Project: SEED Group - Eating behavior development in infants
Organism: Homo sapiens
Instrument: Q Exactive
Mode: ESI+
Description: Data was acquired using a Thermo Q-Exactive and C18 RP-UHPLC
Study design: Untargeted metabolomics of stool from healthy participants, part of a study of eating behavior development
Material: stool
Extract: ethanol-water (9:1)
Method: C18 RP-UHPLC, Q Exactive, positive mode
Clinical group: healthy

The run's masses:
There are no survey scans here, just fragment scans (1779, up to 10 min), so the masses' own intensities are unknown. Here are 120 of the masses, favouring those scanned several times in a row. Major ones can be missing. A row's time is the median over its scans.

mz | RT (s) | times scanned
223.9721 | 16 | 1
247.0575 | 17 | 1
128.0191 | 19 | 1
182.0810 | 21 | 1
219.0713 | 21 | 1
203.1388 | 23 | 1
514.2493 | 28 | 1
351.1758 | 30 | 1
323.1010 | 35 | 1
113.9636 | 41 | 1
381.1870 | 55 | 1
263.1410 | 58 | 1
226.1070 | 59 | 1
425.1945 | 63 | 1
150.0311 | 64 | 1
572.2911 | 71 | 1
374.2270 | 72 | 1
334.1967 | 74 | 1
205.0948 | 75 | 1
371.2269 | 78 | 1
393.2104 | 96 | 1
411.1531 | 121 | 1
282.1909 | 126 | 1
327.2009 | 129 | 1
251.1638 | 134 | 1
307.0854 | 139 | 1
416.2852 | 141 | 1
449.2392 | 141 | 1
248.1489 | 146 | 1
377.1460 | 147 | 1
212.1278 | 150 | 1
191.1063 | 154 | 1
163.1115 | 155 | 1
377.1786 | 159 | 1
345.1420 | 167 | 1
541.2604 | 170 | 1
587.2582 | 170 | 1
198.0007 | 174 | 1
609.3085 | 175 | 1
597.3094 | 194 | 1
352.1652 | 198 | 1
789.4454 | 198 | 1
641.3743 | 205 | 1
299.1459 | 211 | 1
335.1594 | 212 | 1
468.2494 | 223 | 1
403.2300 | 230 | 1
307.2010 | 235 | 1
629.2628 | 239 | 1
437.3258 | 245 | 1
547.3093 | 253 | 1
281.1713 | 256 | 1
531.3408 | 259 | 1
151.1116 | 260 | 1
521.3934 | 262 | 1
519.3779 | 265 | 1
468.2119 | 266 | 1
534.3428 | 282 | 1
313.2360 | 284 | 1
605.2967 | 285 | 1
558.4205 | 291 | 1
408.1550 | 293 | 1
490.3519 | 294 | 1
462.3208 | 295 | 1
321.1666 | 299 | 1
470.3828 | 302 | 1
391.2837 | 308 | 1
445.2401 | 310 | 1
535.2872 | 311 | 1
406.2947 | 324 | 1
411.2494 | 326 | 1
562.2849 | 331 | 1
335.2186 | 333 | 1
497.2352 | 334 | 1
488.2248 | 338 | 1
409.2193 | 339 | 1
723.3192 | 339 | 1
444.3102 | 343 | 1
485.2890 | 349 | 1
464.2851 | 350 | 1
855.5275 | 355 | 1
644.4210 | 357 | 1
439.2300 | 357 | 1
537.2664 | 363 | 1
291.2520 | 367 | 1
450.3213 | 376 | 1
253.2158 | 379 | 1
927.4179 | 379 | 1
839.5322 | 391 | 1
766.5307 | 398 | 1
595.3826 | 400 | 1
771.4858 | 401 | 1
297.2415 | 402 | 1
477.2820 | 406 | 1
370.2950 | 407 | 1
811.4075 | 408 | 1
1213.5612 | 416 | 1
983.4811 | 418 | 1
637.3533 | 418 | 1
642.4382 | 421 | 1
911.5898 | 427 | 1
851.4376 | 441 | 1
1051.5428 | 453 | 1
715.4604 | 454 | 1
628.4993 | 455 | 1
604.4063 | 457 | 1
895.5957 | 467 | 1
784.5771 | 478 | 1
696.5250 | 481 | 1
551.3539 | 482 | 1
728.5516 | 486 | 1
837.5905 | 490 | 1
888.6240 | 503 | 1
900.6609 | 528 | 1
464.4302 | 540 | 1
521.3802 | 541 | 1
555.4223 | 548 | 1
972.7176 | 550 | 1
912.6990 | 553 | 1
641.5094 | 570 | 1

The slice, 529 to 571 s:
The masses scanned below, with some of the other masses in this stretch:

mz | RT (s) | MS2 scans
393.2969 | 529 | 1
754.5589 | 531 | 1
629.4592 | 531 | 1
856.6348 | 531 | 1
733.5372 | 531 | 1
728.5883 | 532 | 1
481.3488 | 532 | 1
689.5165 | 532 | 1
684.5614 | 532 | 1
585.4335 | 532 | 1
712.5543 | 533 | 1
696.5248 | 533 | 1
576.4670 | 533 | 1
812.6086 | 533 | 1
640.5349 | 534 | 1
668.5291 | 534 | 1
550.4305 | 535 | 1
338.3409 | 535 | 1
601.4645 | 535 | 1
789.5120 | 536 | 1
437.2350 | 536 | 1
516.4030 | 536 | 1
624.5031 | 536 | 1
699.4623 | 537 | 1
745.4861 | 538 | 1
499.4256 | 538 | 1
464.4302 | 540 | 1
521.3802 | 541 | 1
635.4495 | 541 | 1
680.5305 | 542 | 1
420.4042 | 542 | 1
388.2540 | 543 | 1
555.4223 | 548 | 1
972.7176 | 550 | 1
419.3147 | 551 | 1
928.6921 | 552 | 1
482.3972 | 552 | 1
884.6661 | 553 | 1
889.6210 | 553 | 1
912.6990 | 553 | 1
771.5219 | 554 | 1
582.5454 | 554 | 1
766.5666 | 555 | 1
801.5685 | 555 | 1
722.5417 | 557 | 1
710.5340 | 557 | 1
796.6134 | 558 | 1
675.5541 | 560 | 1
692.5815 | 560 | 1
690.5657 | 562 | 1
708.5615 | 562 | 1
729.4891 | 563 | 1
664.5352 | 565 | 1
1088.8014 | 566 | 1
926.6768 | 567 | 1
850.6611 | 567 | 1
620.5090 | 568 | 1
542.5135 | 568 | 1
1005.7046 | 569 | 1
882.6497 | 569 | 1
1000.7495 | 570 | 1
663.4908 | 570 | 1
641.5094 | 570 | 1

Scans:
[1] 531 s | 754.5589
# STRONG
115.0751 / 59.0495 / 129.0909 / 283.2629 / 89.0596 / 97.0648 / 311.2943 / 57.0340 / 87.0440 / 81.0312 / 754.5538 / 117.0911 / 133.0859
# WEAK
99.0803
C44H77NNaO7+; most likely C44H77NO7 as [M+Na]+. No structure assigned. Another ion of the same compound would help confirm this. (p = 0.83).
Peaks: 57.0340: C3H5O+; 59.0495: C3H7O+; 81.0312: C3H6NaO+; 87.0440: C4H7O2+; 97.0648: C6H9O+; 99.0803: C6H11O+; 115.0751: C6H11O2+; 117.0911: C6H13O2+; 129.0909: C7H13O2+; 283.2629: C18H35O2+; 311.2943: C20H39O2+; 754.5538: precursor

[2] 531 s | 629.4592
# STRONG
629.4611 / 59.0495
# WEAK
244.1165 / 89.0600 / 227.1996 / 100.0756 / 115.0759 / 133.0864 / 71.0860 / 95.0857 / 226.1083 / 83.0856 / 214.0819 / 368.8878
[M+Na]+ of C33H66O9; a weak lead is CCCCCCCCCCCCCCCCCC(=O)OCCOCCOCCOCCOCCOCCOCCOC or something close to it. (p = 0.56). Likely class: Fatty Acyls. Another ion of the same compound would help confirm this.
Peaks: 59.0495: C3H7O+; 71.0860: C5H11+; 83.0856: C6H11+; 95.0857: C7H11+; 115.0759: C6H11O2+; 227.1996: C14H27O2+; 629.4611: precursor

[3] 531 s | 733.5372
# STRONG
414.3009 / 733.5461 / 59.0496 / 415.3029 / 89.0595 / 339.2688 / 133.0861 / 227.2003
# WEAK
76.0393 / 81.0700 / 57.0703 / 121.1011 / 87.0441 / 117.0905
Tentative composition C38H78NaO11+. (p = 0.82). Likely class: Organooxygen compounds. Another ion of the same compound would help confirm this.
Peaks: 57.0703: C4H9+; 59.0496: C3H7O+; 81.0700: C6H9+; 87.0441: C4H7O2+; 117.0905: C6H13O2+; 121.1011: C9H13+; 227.2003: C14H27O2+; 339.2688: C24H35O+; 733.5461: precursor

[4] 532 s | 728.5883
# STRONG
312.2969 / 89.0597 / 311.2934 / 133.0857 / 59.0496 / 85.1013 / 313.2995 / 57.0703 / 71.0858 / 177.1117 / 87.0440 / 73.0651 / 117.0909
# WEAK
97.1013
Tentative composition C38H82NO11+. (p = 0.89). Likely class: Organooxygen compounds.
Peaks: 57.0703: C4H9+; 59.0496: C3H7O+; 71.0858: C5H11+; 73.0651: C4H9O+; 85.1013: C6H13+; 87.0440: C4H7O2+; 97.1013: C7H13+; 117.0909: C6H13O2+; 311.2934: C20H39O2+

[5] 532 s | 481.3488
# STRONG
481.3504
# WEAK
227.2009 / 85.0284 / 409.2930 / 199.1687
C26H50NaO6+; most likely C26H50O6 as [M+Na]+. No structure assigned. Another ion of the same compound would help confirm this. (p = 0.82).
Peaks: 85.0284: C4H5O2+; 199.1687: C12H23O2+; 227.2009: C14H27O2+; 481.3504: precursor

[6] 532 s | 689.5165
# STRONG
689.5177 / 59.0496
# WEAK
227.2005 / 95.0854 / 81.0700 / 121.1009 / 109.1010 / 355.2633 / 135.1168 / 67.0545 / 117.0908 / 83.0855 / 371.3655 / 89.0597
[M+Na]+ of C36H74O10; a weak lead is CCCCCCCCCCCCOCC(C)OCC(C)OCC(C)OCC(C)OCC(C)OCC(C)OCCOCCOCCO or something close to it. (p = 0.51). Likely class: Organooxygen compounds. Another ion of the same compound would help confirm this.
Peaks: 59.0496: C3H7O+; 67.0545: C5H7+; 81.0700: C6H9+; 83.0855: C6H11+; 95.0854: C7H11+; 109.1010: C8H13+; 117.0908: C6H13O2+; 121.1009: C9H13+; 135.1168: C10H15+; 227.2005: C14H27O2+; 355.2633: C24H35O2+; 689.5177: precursor

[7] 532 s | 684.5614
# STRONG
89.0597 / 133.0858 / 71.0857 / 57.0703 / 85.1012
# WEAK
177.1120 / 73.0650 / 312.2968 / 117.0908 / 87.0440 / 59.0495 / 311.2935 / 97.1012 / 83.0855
Appears at about the same time as scan 6, and the two masses fit one molecule, C36H74O10, as [M+Na]+ there and [M+NH4]+ here. Going by this scan only: [M+NH4]+ of C36H74O10; a weak lead is CCCCCCCCCCCCCCCCCCOCCOCCOCCOCCOCCOCCOCCOCCOCCO or something close to it. (p = 0.55). Likely class: Organooxygen compounds.
Peaks: 57.0703: C4H9+; 59.0495: C3H7O+; 71.0857: C5H11+; 73.0650: C4H9O+; 83.0855: C6H11+; 85.1012: C6H13+; 87.0440: C4H7O2+; 97.1012: C7H13+; 117.0908: C6H13O2+; 311.2935: C20H39O2+

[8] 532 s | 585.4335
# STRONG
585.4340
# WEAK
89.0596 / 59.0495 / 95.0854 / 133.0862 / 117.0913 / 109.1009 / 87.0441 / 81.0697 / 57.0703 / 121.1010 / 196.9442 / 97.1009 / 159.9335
C31H62NaO8+; most likely C31H62O8 as [M+Na]+. No structure assigned. This scan alone may not settle the call. (p = 0.79).
Peaks: 57.0703: C4H9+; 59.0495: C3H7O+; 81.0697: C6H9+; 87.0441: C4H7O2+; 95.0854: C7H11+; 97.1009: C7H13+; 109.1009: C8H13+; 117.0913: C6H13O2+; 121.1010: C9H13+; 585.4340: precursor
Structure candidates for C31H62O8 [M+Na]+, most likely first: 0.35 CCCCCCCCCCCC(=O)OCCOCCOCCOCCOCCOCCOCCCCCCC; 0.65 none of these

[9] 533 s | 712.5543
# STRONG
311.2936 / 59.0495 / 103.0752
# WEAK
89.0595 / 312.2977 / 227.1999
[M+NH4]+ of C37H74O11; a weak lead is CCCCCCCCCCCCCCCCCC(=O)OCCOCCOCCOCCOCCOCCOCCOCCOCCOC or something close to it. (p = 0.63). Likely class: Fatty Acyls.
Peaks: 59.0495: C3H7O+; 103.0752: C5H11O2+; 227.1999: C14H27O2+; 311.2936: C20H39O2+

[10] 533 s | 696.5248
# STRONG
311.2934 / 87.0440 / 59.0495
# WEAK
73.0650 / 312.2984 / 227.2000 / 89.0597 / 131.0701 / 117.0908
[M+NH4]+ of C36H70O11; a weak lead is CCCCCCCCCCCCCCCCCC(=O)OCCOCCOCCOCCOCCOCCOCCOCCOC(C)=O or something close to it. (p = 0.51). Likely class: Fatty Acyls.
Peaks: 59.0495: C3H7O+; 73.0650: C4H9O+; 87.0440: C4H7O2+; 89.0597: C4H9O2+; 117.0908: C6H13O2+; 131.0701: C6H11O3+; 227.2000: C14H27O2+; 311.2934: C20H39O2+
Structure candidates for C36H70O11 [M+NH4]+, most likely first: 0.34 CCCCCCCCCCCCCCCCCC(=O)OCCOCCOCCOCCOCCOCCOCCOCCOC(C)=O; 0.27 CCCCCCCCCCCCCCCCCC(=O)OCCOCCOCCOCCOCCOCCOCCOCCC(=O)OC; 0.39 none of these

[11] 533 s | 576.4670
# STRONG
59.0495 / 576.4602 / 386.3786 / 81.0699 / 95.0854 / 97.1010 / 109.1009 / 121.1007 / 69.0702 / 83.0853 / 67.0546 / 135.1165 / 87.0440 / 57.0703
Low-mass fragments fit 135.1165 C10H15+, 121.1007 C9H13+, 109.1009 C8H13+, 97.1010 C7H13+, 95.0854 C7H11+, 87.0440 C4H7O2+, 83.0853 C6H11+, 81.0699 C6H9+, 69.0702 C5H9+, 67.0546 C5H7+, 59.0495 C3H7O+, 57.0703 C4H9+. Formula: undetermined. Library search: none.

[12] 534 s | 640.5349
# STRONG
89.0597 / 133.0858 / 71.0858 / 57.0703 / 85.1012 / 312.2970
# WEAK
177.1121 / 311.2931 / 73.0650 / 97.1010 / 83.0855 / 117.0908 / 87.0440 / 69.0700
[M+NH4]+ of C34H70O9; a weak lead is CCCCCCCCCCCCCCCCCCOCCOCCOCCOCCOCCOCCOCCOCCO or something close to it. (p = 0.61). Likely class: Organooxygen compounds.
Peaks: 57.0703: C4H9+; 69.0700: C5H9+; 71.0858: C5H11+; 73.0650: C4H9O+; 83.0855: C6H11+; 85.1012: C6H13+; 87.0440: C4H7O2+; 97.1010: C7H13+; 117.0908: C6H13O2+; 311.2931: C20H39O2+

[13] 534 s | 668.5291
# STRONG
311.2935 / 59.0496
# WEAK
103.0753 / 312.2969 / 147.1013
Likely CCCCCCCCCCCCCCCCCC(=O)OCCOCCOCCOCCOCCOCCOCCOCCOC or a close isomer (C35H70O10, [M+NH4]+). (p = 0.70).
Peaks: 59.0496: C3H7O+; 103.0753: C5H11O2+; 147.1013: C7H15O3+; 311.2935: C20H39O2+

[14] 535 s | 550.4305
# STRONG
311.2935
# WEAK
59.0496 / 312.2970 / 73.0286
Ranked ion formulas (unconfirmed): C29H60NO8+, score 0.78. The first would be C29H56O8 as [M+NH4]+. Assuming C29H60NO8+: assigned product ions: 311.2935 C20H39O2+, 73.0286 C3H5O2+, 59.0496 C3H7O+. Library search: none.

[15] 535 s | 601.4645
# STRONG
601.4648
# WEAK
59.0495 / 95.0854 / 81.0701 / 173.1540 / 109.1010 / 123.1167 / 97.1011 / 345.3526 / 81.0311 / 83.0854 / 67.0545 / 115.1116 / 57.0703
C32H66NaO8+; most likely C32H66O8 as [M+Na]+. No structure assigned. Another ion of the same compound would help confirm this. (p = 0.81).
Peaks: 57.0703: C4H9+; 59.0495: C3H7O+; 67.0545: C5H7+; 81.0311: C3H6NaO+; 81.0701: C6H9+; 83.0854: C6H11+; 95.0854: C7H11+; 97.1011: C7H13+; 109.1010: C8H13+; 115.1116: C7H15O+; 123.1167: C9H15+; 173.1540: C10H21O2+; 601.4648: precursor

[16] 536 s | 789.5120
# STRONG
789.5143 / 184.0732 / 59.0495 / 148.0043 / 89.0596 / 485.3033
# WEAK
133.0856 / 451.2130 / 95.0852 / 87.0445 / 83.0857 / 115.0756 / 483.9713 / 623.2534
Low-mass fragments fit 115.0756 C6H11O2+, 95.0852 C7H11+, 89.0596 C4H9O2+, 87.0445 C4H7O2+, 83.0857 C6H11+, 59.0495 C3H7O+. Formula: undetermined. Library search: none.

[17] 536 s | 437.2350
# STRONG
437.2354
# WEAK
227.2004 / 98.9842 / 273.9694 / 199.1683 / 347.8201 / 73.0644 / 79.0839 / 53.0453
Likely Nonaethylene glycol, OCCOCCOCCOCCOCCOCCOCCOCCOCCO (C18H38O10, [M+Na]+). (p = 0.77). Likely class: Organooxygen compounds. Another ion of the same compound would help confirm this.
Peaks: 73.0644: C4H9O+; 199.1683: C12H23O2+; 227.2004: C14H27O2+; 437.2354: precursor

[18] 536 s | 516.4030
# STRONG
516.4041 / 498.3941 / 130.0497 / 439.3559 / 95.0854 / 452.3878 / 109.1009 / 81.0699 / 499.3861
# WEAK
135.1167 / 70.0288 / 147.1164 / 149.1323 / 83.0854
The ion is C32H54NO4+. (p = 0.97).
Peaks: 70.0288: C3H4NO+; 81.0699: C6H9+; 83.0854: C6H11+; 95.0854: C7H11+; 109.1009: C8H13+; 130.0497: C5H8NO3+; 135.1167: C10H15+; 147.1164: C11H15+; 149.1323: C11H17+; 439.3559: C30H47O2+ (C2H7NO2 lost); 452.3878: C31H50NO+ (CH2O2 + H2O lost); 498.3941: C32H52NO3+ (H2O lost); 516.4041: precursor

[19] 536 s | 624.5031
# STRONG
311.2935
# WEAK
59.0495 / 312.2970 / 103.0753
[M+NH4]+ of C33H66O9; a weak lead is CCCCCCCCCCCCCCCCCC(=O)OCCOCCOCCOCCOCCOCCOCCOC or something close to it. (p = 0.70). Likely class: Fatty Acyls.
Peaks: 59.0495: C3H7O+; 103.0753: C5H11O2+; 311.2935: C20H39O2+

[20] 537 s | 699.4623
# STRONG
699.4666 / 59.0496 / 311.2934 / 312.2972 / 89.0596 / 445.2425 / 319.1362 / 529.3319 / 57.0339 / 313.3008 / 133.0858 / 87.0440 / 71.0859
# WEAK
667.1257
Low-mass fragments fit 89.0596 C4H9O2+, 87.0440 C4H7O2+, 71.0859 C5H11+, 59.0496 C3H7O+, 57.0339 C3H5O+. Formula: undetermined. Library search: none.

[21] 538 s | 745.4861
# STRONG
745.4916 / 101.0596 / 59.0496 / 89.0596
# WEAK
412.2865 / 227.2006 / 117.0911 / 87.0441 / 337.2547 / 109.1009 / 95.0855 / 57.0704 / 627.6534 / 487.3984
Low-mass fragments fit 117.0911 C6H13O2+, 109.1009 C8H13+, 95.0855 C7H11+, 89.0596 C4H9O2+, 87.0441 C4H7O2+, 59.0496 C3H7O+, 57.0704 C4H9+. Formula: undetermined. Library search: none.

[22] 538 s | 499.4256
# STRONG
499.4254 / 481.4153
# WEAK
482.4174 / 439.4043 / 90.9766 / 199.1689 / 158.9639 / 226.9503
C32H55N2O2+; most likely C32H54N2O2 as [M+H]+. No structure assigned. (p = 0.71).
Peaks: 199.1689: C12H23O2+; 439.4043: C30H51N2+ (C2H4O2 lost); 481.4153: C32H53N2O+ (H2O lost); 499.4254: precursor

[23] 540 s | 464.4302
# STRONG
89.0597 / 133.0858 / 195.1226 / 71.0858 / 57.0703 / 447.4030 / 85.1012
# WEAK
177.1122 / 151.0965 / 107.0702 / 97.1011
[M+NH4]+ of C26H54O5; a weak lead is 2-[2-[2-(2-octadecoxyethoxy)ethoxy]ethoxy]ethanol, CCCCCCCCCCCCCCCCCCOCCOCCOCCOCCO or something close to it. (p = 0.68). Likely class: Organooxygen compounds.
Peaks: 57.0703: C4H9+; 71.0858: C5H11+; 85.1012: C6H13+; 97.1011: C7H13+; 107.0702: C4H11O3+; 151.0965: C6H15O4+; 195.1226: C8H19O5+; 447.4030: C26H55O5+ (NH3 lost)

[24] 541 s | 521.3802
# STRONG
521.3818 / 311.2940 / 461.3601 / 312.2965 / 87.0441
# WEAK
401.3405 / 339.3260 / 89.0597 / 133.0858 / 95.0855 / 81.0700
C29H54NaO6+; most likely C29H54O6 as [M+Na]+. No structure assigned. (p = 0.88).
Peaks: 81.0700: C6H9+; 87.0441: C4H7O2+; 95.0855: C7H11+; 311.2940: C20H39O2+; 339.3260: C22H43O2+; 461.3601: C27H50NaO4+ (C2H4O2 lost); 521.3818: precursor

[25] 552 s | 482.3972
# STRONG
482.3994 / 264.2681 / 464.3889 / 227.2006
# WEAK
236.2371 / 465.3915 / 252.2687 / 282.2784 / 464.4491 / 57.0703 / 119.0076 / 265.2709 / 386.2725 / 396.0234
Formula only (level 4): C32H51NO2, [M+H]+.
Peaks: 57.0703: C4H9+; 227.2006: C14H27O2+; 236.2371: C16H30N+; 252.2687: C17H34N+; 264.2681: C18H34N+; 282.2784: C18H36NO+; 464.3889: C32H50NO+ (H2O lost); 482.3994: precursor

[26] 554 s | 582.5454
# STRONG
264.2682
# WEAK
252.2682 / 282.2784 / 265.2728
Lipid Cer 36:1;O3 (C36H71NO4, [M+H]+); chains and positions are not fixed. (p = 0.93).
Peaks: 252.2682: C17H34N+; 264.2682: C18H34N+; 282.2784: C18H36NO+

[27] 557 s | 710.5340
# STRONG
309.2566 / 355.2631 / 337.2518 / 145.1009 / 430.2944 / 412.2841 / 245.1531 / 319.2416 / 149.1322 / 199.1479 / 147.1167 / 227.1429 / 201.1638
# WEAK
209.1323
C44H72NO6+; most likely C44H71NO6 as [M+H]+. No structure assigned. (p = 0.93). Likely class: Steroids and steroid derivatives.
Peaks: 145.1009: C11H13+; 147.1167: C11H15+; 149.1322: C11H17+; 199.1479: C15H19+; 201.1638: C15H21+; 209.1323: C16H17+; 227.1429: C16H19O+; 245.1531: C16H21O2+; 309.2566: C23H33+; 319.2416: C24H31+; 337.2518: C24H33O+; 355.2631: C24H35O2+; 412.2841: C26H38NO3+; 430.2944: C26H40NO4+
Structure candidates for C44H71NO6 [M+H]+, most likely first: 0.20 CCCCCC=CCC=CCCCCCCCC(=O)OC1CCC2(C)C(CCC3C2CC(=O)C2(C)C(C(C)CCC(=O)NCC(=O)O)CCC32)C1 (in silico); 0.80 none of these

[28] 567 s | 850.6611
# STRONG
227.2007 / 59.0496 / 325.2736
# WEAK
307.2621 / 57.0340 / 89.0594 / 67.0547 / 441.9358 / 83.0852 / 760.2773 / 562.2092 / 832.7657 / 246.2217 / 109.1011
Low-mass fragments fit 89.0594 C4H9O2+, 83.0852 C6H11+, 67.0547 C5H7+, 59.0496 C3H7O+, 57.0340 C3H5O+. Formula: undetermined. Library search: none.

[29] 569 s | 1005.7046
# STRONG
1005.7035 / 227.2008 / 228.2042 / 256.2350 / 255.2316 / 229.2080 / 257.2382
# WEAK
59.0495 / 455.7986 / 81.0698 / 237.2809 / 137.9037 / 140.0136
Low-mass fragments fit 81.0698 C6H9+, 59.0495 C3H7O+. Formula: undetermined. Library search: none.

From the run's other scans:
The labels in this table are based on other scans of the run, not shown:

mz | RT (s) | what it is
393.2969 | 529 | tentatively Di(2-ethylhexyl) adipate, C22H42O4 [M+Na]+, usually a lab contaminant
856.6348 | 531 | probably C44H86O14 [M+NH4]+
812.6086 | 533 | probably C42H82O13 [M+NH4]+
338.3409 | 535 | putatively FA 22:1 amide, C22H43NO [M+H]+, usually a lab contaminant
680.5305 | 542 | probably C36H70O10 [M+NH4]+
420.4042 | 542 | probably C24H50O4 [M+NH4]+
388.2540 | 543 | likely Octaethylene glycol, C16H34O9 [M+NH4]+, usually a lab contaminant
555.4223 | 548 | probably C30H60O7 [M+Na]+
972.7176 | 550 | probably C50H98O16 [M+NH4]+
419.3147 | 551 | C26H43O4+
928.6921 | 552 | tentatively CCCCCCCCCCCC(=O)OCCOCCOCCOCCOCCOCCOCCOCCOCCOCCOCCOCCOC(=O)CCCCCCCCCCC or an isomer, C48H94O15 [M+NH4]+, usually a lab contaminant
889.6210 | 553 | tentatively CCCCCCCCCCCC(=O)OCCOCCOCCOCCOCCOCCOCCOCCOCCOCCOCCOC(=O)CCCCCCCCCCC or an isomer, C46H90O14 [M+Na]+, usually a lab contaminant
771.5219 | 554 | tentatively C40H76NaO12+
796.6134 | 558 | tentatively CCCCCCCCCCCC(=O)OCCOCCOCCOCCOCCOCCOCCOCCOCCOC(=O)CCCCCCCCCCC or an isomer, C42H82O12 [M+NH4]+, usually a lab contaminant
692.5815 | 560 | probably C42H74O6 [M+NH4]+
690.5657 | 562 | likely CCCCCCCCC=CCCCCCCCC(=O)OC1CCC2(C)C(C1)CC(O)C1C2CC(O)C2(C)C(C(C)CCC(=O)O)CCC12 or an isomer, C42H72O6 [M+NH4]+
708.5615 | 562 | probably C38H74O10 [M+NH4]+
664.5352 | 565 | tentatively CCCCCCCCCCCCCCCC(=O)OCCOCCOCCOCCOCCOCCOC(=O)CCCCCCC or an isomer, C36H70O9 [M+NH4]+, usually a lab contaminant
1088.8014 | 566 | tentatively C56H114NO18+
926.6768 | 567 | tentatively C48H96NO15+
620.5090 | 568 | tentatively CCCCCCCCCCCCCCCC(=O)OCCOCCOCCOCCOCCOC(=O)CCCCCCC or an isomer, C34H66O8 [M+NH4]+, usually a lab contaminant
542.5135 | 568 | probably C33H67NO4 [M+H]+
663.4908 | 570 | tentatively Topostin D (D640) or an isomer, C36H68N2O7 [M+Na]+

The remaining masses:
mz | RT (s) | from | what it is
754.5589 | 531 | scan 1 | probably C44H77NO7 [M+Na]+
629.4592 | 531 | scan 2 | tentatively CCCCCCCCCCCCCCCCCC(=O)OCCOCCOCCOCCOCCOCCOCCOC or an isomer, C33H66O9 [M+Na]+, usually a lab contaminant
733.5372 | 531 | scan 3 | tentatively C38H78NaO11+
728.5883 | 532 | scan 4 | tentatively C38H82NO11+
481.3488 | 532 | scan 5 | probably C26H50O6 [M+Na]+
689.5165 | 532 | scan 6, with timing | tentatively CCCCCCCCCCCCOCC(C)OCC(C)OCC(C)OCC(C)OCC(C)OCC(C)OCCOCCOCCO or an isomer, C36H74O10 [M+Na]+, usually a lab contaminant, though it may just be [M+Na]+ of the molecule that gives 684.5614 (C36H74O10), usually a lab contaminant
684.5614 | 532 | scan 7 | tentatively CCCCCCCCCCCCCCCCCCOCCOCCOCCOCCOCCOCCOCCOCCOCCO or an isomer, C36H74O10 [M+NH4]+, usually a lab contaminant
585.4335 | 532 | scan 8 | probably C31H62O8 [M+Na]+
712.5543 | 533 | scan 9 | tentatively CCCCCCCCCCCCCCCCCC(=O)OCCOCCOCCOCCOCCOCCOCCOCCOCCOC or an isomer, C37H74O11 [M+NH4]+, usually a lab contaminant
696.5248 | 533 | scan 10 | tentatively CCCCCCCCCCCCCCCCCC(=O)OCCOCCOCCOCCOCCOCCOCCOCCOC(C)=O or an isomer, C36H70O11 [M+NH4]+, usually a lab contaminant
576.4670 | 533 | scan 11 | unassigned
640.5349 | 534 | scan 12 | tentatively CCCCCCCCCCCCCCCCCCOCCOCCOCCOCCOCCOCCOCCOCCO or an isomer, C34H70O9 [M+NH4]+, usually a lab contaminant
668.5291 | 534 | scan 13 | likely CCCCCCCCCCCCCCCCCC(=O)OCCOCCOCCOCCOCCOCCOCCOCCOC or an isomer, C35H70O10 [M+NH4]+, usually a lab contaminant
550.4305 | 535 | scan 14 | unassigned
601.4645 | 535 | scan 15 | probably C32H66O8 [M+Na]+
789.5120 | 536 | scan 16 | unassigned
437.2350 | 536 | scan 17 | likely Nonaethylene glycol, C18H38O10 [M+Na]+, usually a lab contaminant
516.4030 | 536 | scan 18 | C32H54NO4+
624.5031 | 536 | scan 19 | tentatively CCCCCCCCCCCCCCCCCC(=O)OCCOCCOCCOCCOCCOCCOCCOC or an isomer, C33H66O9 [M+NH4]+, usually a lab contaminant
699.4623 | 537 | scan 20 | unassigned
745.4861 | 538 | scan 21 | unassigned
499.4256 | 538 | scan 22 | probably C32H54N2O2 [M+H]+
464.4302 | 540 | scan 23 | tentatively 2-[2-[2-(2-octadecoxyethoxy)ethoxy]ethoxy]ethanol or an isomer, C26H54O5 [M+NH4]+, usually a lab contaminant
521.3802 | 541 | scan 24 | probably C29H54O6 [M+Na]+
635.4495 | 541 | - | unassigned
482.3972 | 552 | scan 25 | probably C32H51NO2 [M+H]+
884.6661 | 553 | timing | probably [M+NH4]+ of the molecule that gives 889.6210 (C46H90O14), usually a lab contaminant
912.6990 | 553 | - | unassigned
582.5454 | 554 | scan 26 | Cer 36:1;O3, C36H71NO4 [M+H]+
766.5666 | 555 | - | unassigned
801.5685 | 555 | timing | probably [M+Na]+ of the molecule that gives 796.6134 (C42H82O12), usually a lab contaminant
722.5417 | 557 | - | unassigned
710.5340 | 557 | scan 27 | probably C44H71NO6 [M+H]+
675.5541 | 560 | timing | probably [M+H]+ of the molecule that gives 692.5815 (C42H74O6)
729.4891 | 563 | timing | probably [M+K]+ of the molecule that gives 708.5615 (C38H74O10)
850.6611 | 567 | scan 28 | unassigned
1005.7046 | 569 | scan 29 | unassigned
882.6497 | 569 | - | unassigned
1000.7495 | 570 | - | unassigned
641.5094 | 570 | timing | probably [M+H]+ of the molecule that gives 663.4908 (tentatively Topostin D (D640) or an isomer)

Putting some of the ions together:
- At 553 s, 2 masses probably come from one molecule, tentatively CCCCCCCCCCCC(=O)OCCOCCOCCOCCOCCOCCOCCOCCOCCOCCOCCOC(=O)CCCCCCCCCCC or an isomer (C46H90O14), usually a lab contaminant: 889.6210 [M+Na]+ and 884.6661 [M+NH4]+.
- At 558 s, 2 masses probably come from one molecule, tentatively CCCCCCCCCCCC(=O)OCCOCCOCCOCCOCCOCCOCCOCCOCCOC(=O)CCCCCCCCCCC or an isomer (C42H82O12), usually a lab contaminant: 796.6134 [M+NH4]+ and 801.5685 [M+Na]+.
- At 560 s, 2 masses probably come from one molecule, C42H74O6: 692.5815 [M+NH4]+ and 675.5541 [M+H]+.
- At 562 s, 2 masses probably come from one molecule, C38H74O10: 708.5615 [M+NH4]+ and 729.4891 [M+K]+.
- At 570 s, 2 masses probably come from one molecule, tentatively Topostin D (D640) or an isomer (C36H68N2O7): 663.4908 [M+Na]+ and 641.5094 [M+H]+.